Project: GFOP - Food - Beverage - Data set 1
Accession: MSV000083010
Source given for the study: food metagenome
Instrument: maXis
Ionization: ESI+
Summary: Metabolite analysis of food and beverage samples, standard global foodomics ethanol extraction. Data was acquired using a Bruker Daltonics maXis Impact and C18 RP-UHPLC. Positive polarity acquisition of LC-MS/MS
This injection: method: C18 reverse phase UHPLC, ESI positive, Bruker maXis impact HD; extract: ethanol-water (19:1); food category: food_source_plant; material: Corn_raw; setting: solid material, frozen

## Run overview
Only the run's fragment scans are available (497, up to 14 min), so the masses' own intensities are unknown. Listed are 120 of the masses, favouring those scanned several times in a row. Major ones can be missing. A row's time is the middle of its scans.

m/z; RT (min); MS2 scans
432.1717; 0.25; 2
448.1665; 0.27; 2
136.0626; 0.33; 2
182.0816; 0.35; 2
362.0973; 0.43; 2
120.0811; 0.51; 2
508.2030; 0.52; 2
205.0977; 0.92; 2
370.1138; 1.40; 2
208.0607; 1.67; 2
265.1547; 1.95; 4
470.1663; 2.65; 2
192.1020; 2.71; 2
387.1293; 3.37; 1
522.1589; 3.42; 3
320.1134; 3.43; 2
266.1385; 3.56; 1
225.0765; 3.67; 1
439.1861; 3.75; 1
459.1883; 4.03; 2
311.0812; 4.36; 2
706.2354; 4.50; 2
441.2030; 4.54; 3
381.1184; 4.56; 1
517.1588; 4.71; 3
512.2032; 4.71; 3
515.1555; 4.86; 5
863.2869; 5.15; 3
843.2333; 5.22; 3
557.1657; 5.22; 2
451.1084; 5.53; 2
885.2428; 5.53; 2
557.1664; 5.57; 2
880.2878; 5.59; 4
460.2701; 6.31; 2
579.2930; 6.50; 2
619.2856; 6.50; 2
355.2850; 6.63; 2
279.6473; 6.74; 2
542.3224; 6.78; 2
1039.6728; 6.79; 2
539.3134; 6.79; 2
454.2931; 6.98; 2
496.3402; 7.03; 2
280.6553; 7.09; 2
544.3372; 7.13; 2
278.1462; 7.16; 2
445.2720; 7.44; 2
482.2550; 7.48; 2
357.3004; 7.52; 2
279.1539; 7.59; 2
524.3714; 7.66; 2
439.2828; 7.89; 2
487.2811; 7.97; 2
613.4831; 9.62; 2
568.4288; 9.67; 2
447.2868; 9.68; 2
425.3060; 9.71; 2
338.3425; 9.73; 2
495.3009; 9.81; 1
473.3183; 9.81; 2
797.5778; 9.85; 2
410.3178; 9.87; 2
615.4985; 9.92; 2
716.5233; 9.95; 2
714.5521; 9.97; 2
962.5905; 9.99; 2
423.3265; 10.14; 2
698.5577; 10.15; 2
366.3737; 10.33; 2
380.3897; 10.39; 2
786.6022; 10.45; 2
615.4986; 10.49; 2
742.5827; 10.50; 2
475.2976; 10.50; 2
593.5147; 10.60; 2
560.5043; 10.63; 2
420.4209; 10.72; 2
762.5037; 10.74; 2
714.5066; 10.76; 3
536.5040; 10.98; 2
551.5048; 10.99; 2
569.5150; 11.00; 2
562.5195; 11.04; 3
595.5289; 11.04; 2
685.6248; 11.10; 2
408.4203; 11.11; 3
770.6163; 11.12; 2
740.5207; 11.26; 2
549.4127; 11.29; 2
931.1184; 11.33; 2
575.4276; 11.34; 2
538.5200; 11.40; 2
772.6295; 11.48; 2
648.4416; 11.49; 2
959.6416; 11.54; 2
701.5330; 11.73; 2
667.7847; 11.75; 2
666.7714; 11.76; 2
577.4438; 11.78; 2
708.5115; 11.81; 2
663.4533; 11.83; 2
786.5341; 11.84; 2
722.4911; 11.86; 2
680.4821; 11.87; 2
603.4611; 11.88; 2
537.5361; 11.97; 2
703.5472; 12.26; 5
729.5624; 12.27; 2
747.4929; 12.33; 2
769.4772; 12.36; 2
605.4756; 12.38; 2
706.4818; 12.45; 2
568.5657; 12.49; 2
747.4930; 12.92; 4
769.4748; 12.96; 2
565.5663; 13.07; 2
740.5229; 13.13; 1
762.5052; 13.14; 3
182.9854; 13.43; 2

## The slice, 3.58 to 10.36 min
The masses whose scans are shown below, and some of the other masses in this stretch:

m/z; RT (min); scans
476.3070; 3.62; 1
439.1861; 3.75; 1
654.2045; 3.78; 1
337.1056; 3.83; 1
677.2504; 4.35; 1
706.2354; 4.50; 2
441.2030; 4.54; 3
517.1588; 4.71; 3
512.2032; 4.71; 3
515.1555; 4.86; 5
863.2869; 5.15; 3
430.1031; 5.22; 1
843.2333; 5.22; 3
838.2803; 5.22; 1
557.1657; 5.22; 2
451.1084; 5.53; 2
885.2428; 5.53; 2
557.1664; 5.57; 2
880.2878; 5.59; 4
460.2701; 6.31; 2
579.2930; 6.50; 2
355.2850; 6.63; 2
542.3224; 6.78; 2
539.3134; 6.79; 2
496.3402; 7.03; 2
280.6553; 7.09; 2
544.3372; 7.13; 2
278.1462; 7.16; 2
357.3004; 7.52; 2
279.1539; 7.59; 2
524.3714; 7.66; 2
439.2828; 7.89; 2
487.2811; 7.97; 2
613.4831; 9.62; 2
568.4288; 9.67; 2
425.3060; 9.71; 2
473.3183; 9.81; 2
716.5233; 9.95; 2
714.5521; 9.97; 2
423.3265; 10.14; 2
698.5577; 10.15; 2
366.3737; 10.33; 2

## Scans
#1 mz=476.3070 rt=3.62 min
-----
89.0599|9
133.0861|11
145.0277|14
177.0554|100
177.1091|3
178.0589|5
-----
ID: Tentatively decaethylene glycol, OCCOCCOCCOCCOCCOCCOCCOCCOCCOCCO (C20H42O11, [M+NH4]+). Estimated probability 0.68. Likely class: Organooxygen compounds.
Possible structures for C20H42O11 [M+NH4]+ (probability):
0.68 decaethylene glycol, OCCOCCOCCOCCOCCOCCOCCOCCOCCOCCO
0.32 not listed
Peaks:
89.0599 = C4H9O2+
133.0861 = C6H13O3+
177.0554 = C10H9O3+

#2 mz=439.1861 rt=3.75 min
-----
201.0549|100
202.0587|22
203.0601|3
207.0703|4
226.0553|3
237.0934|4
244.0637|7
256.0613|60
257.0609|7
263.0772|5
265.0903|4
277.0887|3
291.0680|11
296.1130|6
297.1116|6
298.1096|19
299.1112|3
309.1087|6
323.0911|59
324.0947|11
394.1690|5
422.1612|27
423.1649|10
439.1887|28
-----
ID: Likely formula C24H26N2O6 ([M+H]+, ion C24H27N2O6+). Estimated probability 0.84.
Peaks:
201.0549 = C12H9O3+
256.0613 = C14H10NO4+ (C10H17NO2 lost)
296.1130 = C14H18NO6+ (C10H9N lost)
297.1116 = C18H17O4+ (C6H10N2O2 lost)
298.1096 = C17H16NO4+ (C7H11NO2 lost)
309.1087 = C14H17N2O6+ (C10H10 lost)
323.0911 = C19H15O5+ (C5H12N2O lost)
422.1612 = C24H24NO6+ (NH3 lost)
439.1887 = C24H27N2O6+ (precursor)

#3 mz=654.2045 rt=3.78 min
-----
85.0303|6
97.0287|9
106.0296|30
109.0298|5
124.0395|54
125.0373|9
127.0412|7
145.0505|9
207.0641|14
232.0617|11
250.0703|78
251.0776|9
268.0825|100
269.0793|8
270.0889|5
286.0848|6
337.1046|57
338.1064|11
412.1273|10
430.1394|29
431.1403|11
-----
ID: Ranked ion formulas (unconfirmed): C27H37NNaO16+, score 0.11. Small ions: 97.0287 C5H5O2+.

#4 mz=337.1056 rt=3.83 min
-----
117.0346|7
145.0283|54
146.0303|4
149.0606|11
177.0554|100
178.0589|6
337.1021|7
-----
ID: Likely p-Hydroxyphenethyl trans-ferulate, COc1cc(C=CC(=O)OCCc2ccc(O)cc2)ccc1O or a close isomer (C18H18O5, [M+Na]+). Estimated probability 0.80.
Possible structures for C18H18O5 [M+Na]+ (probability):
0.11 p-Hydroxyphenethyl trans-ferulate, COc1cc(C=CC(=O)OCCc2ccc(O)cc2)ccc1O
0.89 not listed
Peaks:
117.0346 = C8H5O+
145.0283 = C9H5O2+ (C9H13NaO3 lost)
149.0606 = C9H9O2+ (C9H9NaO3 lost)
177.0554 = C10H9O3+ (C8H9NaO2 lost)
337.1021 = C18H18NaO5+ (precursor)

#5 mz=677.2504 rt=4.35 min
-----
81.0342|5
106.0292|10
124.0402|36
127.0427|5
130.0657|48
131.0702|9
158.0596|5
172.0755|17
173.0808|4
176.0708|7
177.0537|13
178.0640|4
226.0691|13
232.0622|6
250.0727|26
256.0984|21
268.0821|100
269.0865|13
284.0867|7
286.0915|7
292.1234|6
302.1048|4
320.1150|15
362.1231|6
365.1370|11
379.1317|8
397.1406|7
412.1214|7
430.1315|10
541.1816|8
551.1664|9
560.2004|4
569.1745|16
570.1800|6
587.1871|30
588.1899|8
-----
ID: Small ions: 130.0657 C9H8N+, 124.0402 C6H6NO2+.

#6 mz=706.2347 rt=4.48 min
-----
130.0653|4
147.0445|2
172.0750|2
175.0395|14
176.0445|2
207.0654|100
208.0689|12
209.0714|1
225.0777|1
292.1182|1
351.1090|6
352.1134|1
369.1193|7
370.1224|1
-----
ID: Best ion formula, uncertain: C33H40NO16+. Estimated probability 0.70.
Peaks:
130.0653 = C9H8N+
175.0395 = C10H7O3+
207.0654 = C11H11O4+
351.1090 = C17H19O8+
369.1193 = C17H21O9+

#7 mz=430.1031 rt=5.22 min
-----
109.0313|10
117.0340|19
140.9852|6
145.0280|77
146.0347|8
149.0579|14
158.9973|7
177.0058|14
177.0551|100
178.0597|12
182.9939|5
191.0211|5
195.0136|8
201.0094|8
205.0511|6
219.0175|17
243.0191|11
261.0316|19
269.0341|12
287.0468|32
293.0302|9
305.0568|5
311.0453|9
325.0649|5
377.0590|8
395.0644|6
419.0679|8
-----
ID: No confident match or formula.

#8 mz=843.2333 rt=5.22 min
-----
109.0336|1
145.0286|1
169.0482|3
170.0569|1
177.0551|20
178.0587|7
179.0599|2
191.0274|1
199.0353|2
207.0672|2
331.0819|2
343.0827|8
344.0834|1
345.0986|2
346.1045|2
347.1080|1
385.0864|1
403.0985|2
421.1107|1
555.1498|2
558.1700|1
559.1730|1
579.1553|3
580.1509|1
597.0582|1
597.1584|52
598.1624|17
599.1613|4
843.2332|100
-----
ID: [M+Na]+ of C38H44O20; a weak lead is COc1cc(C=CC(=O)OCC2OC(COC(C)=O)(OC3OC(COC(C)=O)C(O)C(O)C3OC(C)=O)C(OC(=O)C=Cc3ccc(O)c(OC)c3)C2O)ccc1O or something close to it. Estimated probability 0.53.
Possible structures for C38H44O20 [M+Na]+ (probability):
0.08 COc1cc(C=CC(=O)OCC2OC(COC(C)=O)(OC3OC(COC(C)=O)C(O)C(O)C3OC(C)=O)C(OC(=O)C=Cc3ccc(O)c(OC)c3)C2O)ccc1O
0.06 COc1cc(C=CC(=O)OCC2OC(CO)(OC3OC(COC(C)=O)C(O)C(O)C3OC(C)=O)C(OC(=O)C=Cc3ccc(O)c(OC)c3)C2OC(C)=O)ccc1O (in silico)
0.03 COc1cc(C=CC(=O)OCC2OC(CO)(OC3OC(COC(C)=O)C(O)C(OC(C)=O)C3O)C(OC(=O)C=Cc3ccc(O)c(OC)c3)C2OC(C)=O)ccc1O (in silico)
0.83 not listed
Peaks:
169.0482 = C6H10NaO4+
177.0551 = C10H9O3+
331.0819 = C17H15O7+
343.0827 = C18H15O7+
345.0986 = C18H17O7+
597.1584 = C28H30NaO13+
843.2332 = C38H44NaO20+ (precursor)

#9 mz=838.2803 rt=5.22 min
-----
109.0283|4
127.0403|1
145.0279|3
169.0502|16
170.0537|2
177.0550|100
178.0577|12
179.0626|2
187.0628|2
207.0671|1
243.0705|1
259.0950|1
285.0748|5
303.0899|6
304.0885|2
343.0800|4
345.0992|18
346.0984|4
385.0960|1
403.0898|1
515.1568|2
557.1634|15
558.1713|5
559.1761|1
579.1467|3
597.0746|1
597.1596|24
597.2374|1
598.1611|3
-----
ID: Appears at about the same time as scan 8, and together they fit one molecule, C38H44O20, as [M+Na]+ there and [M+NH4]+ here. [M+NH4]+ of C38H44O20; a weak lead is COc1cc(C=CC(=O)OCC2OC(COC(C)=O)(OC3OC(COC(C)=O)C(O)C(O)C3OC(C)=O)C(OC(=O)C=Cc3ccc(O)c(OC)c3)C2O)ccc1O or something close to it. Another ion of the same compound would help confirm this. Estimated probability 0.51.
Peaks:
169.0502 = C8H9O4+
177.0550 = C10H9O3+
345.0992 = C18H17O7+
597.1596 = C30H29O13+

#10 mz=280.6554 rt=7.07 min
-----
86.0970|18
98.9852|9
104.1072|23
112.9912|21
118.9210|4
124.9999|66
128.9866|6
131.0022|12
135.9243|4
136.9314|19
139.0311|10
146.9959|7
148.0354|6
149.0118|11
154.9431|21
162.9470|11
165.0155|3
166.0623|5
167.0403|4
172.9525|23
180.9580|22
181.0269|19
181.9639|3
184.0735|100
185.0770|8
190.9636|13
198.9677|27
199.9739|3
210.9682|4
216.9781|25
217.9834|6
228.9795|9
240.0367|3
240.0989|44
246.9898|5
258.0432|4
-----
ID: Reads as inorganic or metal-containing ion. This scan alone may not settle the call. Estimated probability 0.78.

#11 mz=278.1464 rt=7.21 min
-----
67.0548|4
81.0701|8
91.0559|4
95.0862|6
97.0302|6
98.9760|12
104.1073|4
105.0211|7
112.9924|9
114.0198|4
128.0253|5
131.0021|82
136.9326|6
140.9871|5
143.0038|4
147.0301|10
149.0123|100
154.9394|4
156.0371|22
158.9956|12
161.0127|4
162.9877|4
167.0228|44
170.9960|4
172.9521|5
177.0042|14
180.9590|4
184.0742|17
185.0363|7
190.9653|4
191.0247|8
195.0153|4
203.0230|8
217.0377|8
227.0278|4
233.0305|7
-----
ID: Small ions: 95.0862 C7H11+, 81.0701 C6H9+.

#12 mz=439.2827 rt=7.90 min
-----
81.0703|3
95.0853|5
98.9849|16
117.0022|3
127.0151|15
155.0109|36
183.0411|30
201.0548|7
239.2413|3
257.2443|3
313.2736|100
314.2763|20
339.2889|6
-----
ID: [M+H]+ of C21H43O7P; a weak lead is CCCCCCCCCCCCCCCC(=O)OCC(O)COP(=O)(O)OCC or something close to it. Estimated probability 0.69.
Peaks:
95.0853 = C7H11+
98.9849 = H4O4P+
127.0151 = C2H8O4P+
155.0109 = C3H8O5P+
183.0411 = C5H12O5P+
313.2736 = C19H37O3+ (C2H7O4P lost)
339.2889 = C21H39O3+

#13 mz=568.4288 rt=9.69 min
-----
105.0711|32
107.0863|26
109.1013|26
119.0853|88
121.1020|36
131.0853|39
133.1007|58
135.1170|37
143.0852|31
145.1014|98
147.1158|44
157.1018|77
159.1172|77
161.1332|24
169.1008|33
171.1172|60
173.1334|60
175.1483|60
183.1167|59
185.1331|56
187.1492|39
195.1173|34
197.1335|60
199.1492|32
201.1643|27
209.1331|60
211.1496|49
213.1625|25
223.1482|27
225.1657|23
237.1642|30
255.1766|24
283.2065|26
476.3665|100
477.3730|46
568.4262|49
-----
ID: Ranked ion formulas (unconfirmed): C36H59NO2P+, score 0.11. Small ions: 173.1334 C13H17+, 171.1172 C13H15+, 169.1008 C13H13+, 161.1332 C12H17+, 159.1172 C12H15+, 157.1018 C12H13+, 145.1014 C11H13+, 143.0852 C11H11+, 135.1170 C10H15+, 133.1007 C10H13+, 131.0853 C10H11+, 121.1020 C9H13+, 119.0853 C9H11+, 109.1013 C8H13+, 107.0863 C8H11+.

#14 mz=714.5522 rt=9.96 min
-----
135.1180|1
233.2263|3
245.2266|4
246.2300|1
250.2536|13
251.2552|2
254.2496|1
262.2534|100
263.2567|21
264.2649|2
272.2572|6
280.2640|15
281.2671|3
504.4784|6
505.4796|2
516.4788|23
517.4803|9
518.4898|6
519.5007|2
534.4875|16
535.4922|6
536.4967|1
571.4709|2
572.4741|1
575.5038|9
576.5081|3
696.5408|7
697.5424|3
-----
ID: A weak lead: HexCer 34:2;O3, C40H75NO9, [M+H]+. Estimated probability 0.53.
Peaks:
250.2536 = C17H32N+
262.2534 = C18H32N+
280.2640 = C18H34NO+
504.4784 = C33H62NO2+
516.4788 = C34H62NO2+ (C6H14O7 lost)
534.4875 = C34H64NO3+ (C6H12O6 lost)
575.5038 = C37H67O4+ (C3H9NO5 lost)
696.5408 = C40H74NO8+ (H2O lost)

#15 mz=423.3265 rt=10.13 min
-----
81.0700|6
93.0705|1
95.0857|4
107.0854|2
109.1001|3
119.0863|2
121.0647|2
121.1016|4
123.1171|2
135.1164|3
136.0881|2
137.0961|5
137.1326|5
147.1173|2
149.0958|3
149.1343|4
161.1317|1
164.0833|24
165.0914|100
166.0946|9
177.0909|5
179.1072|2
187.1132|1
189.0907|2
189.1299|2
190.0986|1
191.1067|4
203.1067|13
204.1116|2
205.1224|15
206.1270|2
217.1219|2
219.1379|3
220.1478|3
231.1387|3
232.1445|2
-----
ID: Best ion formula, uncertain: C29H43O2+. Estimated probability 0.69.
Possible structures (probability):
0.07 Vatiquinone, CC(C)=CCCC(C)=CCCC(C)=CCCC(C)(O)CCC1=C(C)C(=O)C(C)=C(C)C1=O as [M+H-H2O]+
0.06 CC(C=CC1C(C)CCCC1(C)C)=CC=CC1(C)CCc2c(C)c(O)c(C)c(C)c2O1 as [M+H]+
0.04 CC(C)=CCCC(C)=CCCC(C)=CC=CC1(C)CCc2c(C)c(O)c(C)c(C)c2O1 as [M+H]+ (in silico)
0.83 not listed
Peaks:
81.0700 = C6H9+
137.0961 = C9H13O+
137.1326 = C10H17+
164.0833 = C10H12O2+•
165.0914 = C10H13O2+
177.0909 = C11H13O2+
203.1067 = C13H15O2+
205.1224 = C13H17O2+

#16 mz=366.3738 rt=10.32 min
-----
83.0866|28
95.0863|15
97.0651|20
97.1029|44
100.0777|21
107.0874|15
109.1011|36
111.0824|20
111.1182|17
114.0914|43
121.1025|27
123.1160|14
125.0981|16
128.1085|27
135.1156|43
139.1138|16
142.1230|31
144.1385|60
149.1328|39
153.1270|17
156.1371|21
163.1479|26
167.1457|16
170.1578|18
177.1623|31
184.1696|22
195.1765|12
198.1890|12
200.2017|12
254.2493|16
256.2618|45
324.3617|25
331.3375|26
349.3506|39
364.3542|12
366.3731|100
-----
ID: Ion formula C24H48NO+; adduct and structure open. This scan alone may not settle the call.

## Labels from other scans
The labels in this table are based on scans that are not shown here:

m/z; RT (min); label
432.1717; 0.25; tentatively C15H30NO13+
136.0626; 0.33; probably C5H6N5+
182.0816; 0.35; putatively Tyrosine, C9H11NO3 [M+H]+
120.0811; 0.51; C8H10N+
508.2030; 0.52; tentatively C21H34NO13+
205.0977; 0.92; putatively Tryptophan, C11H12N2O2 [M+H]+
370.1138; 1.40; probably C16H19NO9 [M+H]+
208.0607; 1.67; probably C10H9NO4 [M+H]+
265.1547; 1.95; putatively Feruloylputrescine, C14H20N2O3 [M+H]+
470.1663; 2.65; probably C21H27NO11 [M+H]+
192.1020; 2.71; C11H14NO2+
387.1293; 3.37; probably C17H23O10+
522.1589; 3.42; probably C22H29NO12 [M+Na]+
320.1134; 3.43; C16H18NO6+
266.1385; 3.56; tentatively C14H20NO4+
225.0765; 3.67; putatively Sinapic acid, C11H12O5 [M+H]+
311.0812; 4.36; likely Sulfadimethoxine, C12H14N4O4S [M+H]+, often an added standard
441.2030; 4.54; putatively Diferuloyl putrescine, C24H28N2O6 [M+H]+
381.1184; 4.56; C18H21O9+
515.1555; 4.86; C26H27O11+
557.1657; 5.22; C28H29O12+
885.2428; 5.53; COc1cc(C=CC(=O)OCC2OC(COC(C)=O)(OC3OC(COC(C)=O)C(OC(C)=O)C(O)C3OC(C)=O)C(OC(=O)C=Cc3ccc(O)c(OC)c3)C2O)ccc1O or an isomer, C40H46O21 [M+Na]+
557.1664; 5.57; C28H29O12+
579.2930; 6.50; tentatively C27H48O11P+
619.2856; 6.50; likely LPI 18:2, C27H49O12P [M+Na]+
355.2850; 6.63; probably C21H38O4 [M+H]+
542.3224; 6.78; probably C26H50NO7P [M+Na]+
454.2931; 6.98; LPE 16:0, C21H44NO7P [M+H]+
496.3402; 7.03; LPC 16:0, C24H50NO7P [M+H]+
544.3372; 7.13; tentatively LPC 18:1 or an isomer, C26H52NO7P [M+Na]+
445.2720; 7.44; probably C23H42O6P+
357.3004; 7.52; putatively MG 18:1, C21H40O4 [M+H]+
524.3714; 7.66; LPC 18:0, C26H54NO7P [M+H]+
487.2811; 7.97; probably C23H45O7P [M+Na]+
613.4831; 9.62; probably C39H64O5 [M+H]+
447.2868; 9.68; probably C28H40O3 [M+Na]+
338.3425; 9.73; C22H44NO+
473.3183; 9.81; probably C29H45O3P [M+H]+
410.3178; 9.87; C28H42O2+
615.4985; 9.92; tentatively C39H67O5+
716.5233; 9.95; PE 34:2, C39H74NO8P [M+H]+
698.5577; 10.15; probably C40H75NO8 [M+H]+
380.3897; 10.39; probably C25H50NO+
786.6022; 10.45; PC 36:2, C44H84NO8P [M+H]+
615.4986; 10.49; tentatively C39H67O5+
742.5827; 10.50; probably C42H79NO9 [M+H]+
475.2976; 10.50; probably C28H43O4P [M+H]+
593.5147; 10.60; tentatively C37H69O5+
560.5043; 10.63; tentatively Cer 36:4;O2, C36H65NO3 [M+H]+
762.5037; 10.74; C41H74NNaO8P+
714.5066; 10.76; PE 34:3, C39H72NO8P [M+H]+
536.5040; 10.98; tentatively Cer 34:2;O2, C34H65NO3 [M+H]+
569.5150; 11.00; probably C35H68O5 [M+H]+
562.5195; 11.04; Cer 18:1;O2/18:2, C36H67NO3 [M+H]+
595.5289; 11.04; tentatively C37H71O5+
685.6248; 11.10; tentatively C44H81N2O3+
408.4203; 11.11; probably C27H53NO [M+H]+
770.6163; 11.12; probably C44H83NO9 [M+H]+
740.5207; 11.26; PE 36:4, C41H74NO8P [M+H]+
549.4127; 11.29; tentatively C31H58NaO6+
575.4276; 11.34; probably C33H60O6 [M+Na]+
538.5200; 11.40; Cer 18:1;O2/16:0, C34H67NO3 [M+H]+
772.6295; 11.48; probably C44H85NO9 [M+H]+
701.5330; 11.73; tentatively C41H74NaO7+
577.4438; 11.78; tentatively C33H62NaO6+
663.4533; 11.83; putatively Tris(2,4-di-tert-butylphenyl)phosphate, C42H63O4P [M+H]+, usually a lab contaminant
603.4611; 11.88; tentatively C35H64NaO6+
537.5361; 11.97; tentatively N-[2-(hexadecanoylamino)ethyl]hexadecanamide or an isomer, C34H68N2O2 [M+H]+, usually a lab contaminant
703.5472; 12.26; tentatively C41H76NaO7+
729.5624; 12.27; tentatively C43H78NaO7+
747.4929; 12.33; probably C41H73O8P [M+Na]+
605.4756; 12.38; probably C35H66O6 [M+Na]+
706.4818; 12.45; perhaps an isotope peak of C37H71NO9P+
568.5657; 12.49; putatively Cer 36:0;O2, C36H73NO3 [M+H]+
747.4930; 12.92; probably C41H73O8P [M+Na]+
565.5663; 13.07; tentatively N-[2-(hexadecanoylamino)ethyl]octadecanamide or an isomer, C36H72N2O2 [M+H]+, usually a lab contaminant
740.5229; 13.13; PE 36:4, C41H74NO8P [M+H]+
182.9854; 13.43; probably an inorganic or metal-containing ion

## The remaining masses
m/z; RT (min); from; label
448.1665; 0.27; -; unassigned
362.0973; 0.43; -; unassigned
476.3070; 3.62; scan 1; tentatively decaethylene glycol, C20H42O11 [M+NH4]+, usually a lab contaminant
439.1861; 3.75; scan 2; probably C24H26N2O6 [M+H]+
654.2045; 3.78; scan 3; unassigned
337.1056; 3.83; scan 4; likely p-Hydroxyphenethyl trans-ferulate or an isomer, C18H18O5 [M+Na]+
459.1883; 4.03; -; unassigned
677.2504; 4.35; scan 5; unassigned
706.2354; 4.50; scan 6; tentatively C33H40NO16+
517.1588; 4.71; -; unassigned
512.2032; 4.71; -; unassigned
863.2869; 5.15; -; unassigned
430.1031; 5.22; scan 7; unassigned
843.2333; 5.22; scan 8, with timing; probably [M+Na]+ of the molecule that gives 838.2803 (C38H44O20)
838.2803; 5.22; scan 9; tentatively COc1cc(C=CC(=O)OCC2OC(COC(C)=O)(OC3OC(COC(C)=O)C(O)C(O)C3OC(C)=O)C(OC(=O)C=Cc3ccc(O)c(OC)c3)C2O)ccc1O or an isomer, C38H44O20 [M+NH4]+
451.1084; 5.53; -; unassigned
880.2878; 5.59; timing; probably [M+NH4]+ of the molecule that gives 885.2428 (C40H46O21)
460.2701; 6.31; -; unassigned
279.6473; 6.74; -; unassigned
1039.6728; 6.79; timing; probably [2M+H]+ of the molecule that gives 542.3224 (C26H50NO7P)
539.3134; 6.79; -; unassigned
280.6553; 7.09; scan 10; probably an inorganic or metal-containing ion
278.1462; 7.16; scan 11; unassigned
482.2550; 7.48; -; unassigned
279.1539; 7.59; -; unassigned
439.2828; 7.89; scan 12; tentatively CCCCCCCCCCCCCCCC(=O)OCC(O)COP(=O)(O)OCC or an isomer, C21H43O7P [M+H]+
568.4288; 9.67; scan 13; unassigned
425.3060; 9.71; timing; probably [M+H]+ of the molecule that gives 447.2868 (C28H40O3)
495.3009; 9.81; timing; probably [M+Na]+ of the molecule that gives 473.3183 (C29H45O3P)
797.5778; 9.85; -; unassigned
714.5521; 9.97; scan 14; tentatively HexCer 34:2;O3, C40H75NO9 [M+H]+
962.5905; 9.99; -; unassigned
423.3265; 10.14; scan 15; tentatively C29H43O2+
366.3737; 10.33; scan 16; probably C24H48NO+
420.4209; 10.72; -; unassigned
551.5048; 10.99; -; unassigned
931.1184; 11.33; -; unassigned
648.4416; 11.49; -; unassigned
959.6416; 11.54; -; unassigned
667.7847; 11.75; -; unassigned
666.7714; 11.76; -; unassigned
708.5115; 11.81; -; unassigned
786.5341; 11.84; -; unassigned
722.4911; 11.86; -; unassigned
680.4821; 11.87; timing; probably [M+NH4]+ of the molecule that gives 663.4533 (putatively Tris(2,4-di-tert-butylphenyl)phosphate), usually a lab contaminant
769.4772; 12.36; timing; probably [M+2Na-H]+ of the molecule that gives 747.4929 (C41H73O8P)
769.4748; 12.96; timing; probably [M+2Na-H]+ of the molecule that gives 747.4930 (C41H73O8P)
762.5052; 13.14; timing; probably [M+Na]+ of the molecule that gives 740.5229 (PE 36:4)

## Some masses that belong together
- At 5.22 min, 2 masses probably come from one molecule, tentatively COc1cc(C=CC(=O)OCC2OC(COC(C)=O)(OC3OC(COC(C)=O)C(O)C(O)C3OC(C)=O)C(OC(=O)C=Cc3ccc(O)c(OC)c3)C2O)ccc1O or an isomer (C38H44O20): 838.2803 [M+NH4]+ and 843.2333 [M+Na]+.
- At 5.53 min, 2 masses probably come from one molecule, COc1cc(C=CC(=O)OCC2OC(COC(C)=O)(OC3OC(COC(C)=O)C(OC(C)=O)C(O)C3OC(C)=O)C(OC(=O)C=Cc3ccc(O)c(OC)c3)C2O)ccc1O or an isomer (C40H46O21): 885.2428 [M+Na]+ and 880.2878 [M+NH4]+.
- At 6.78 min, 2 masses probably come from one molecule, C26H50NO7P: 542.3224 [M+Na]+ and 1039.6728 [2M+H]+.
- At 9.68 min, 2 masses probably come from one molecule, C28H40O3: 447.2868 [M+Na]+ and 425.3060 [M+H]+.
- At 9.81 min, 2 masses probably come from one molecule, C29H45O3P: 473.3183 [M+H]+ and 495.3009 [M+Na]+.
- At 11.83 min, 2 masses probably come from one molecule, putatively Tris(2,4-di-tert-butylphenyl)phosphate (C42H63O4P), usually a lab contaminant: 663.4533 [M+H]+ and 680.4821 [M+NH4]+.
- At 12.33 min, 2 masses probably come from one molecule, C41H73O8P: 747.4929 [M+Na]+ and 769.4772 [M+2Na-H]+.
- At 12.92 min, 2 masses probably come from one molecule, C41H73O8P: 747.4930 [M+Na]+ and 769.4748 [M+2Na-H]+.
- At 13.13 min, 2 masses probably come from one molecule, PE 36:4 (C41H74NO8P): 740.5229 [M+H]+ and 762.5052 [M+Na]+.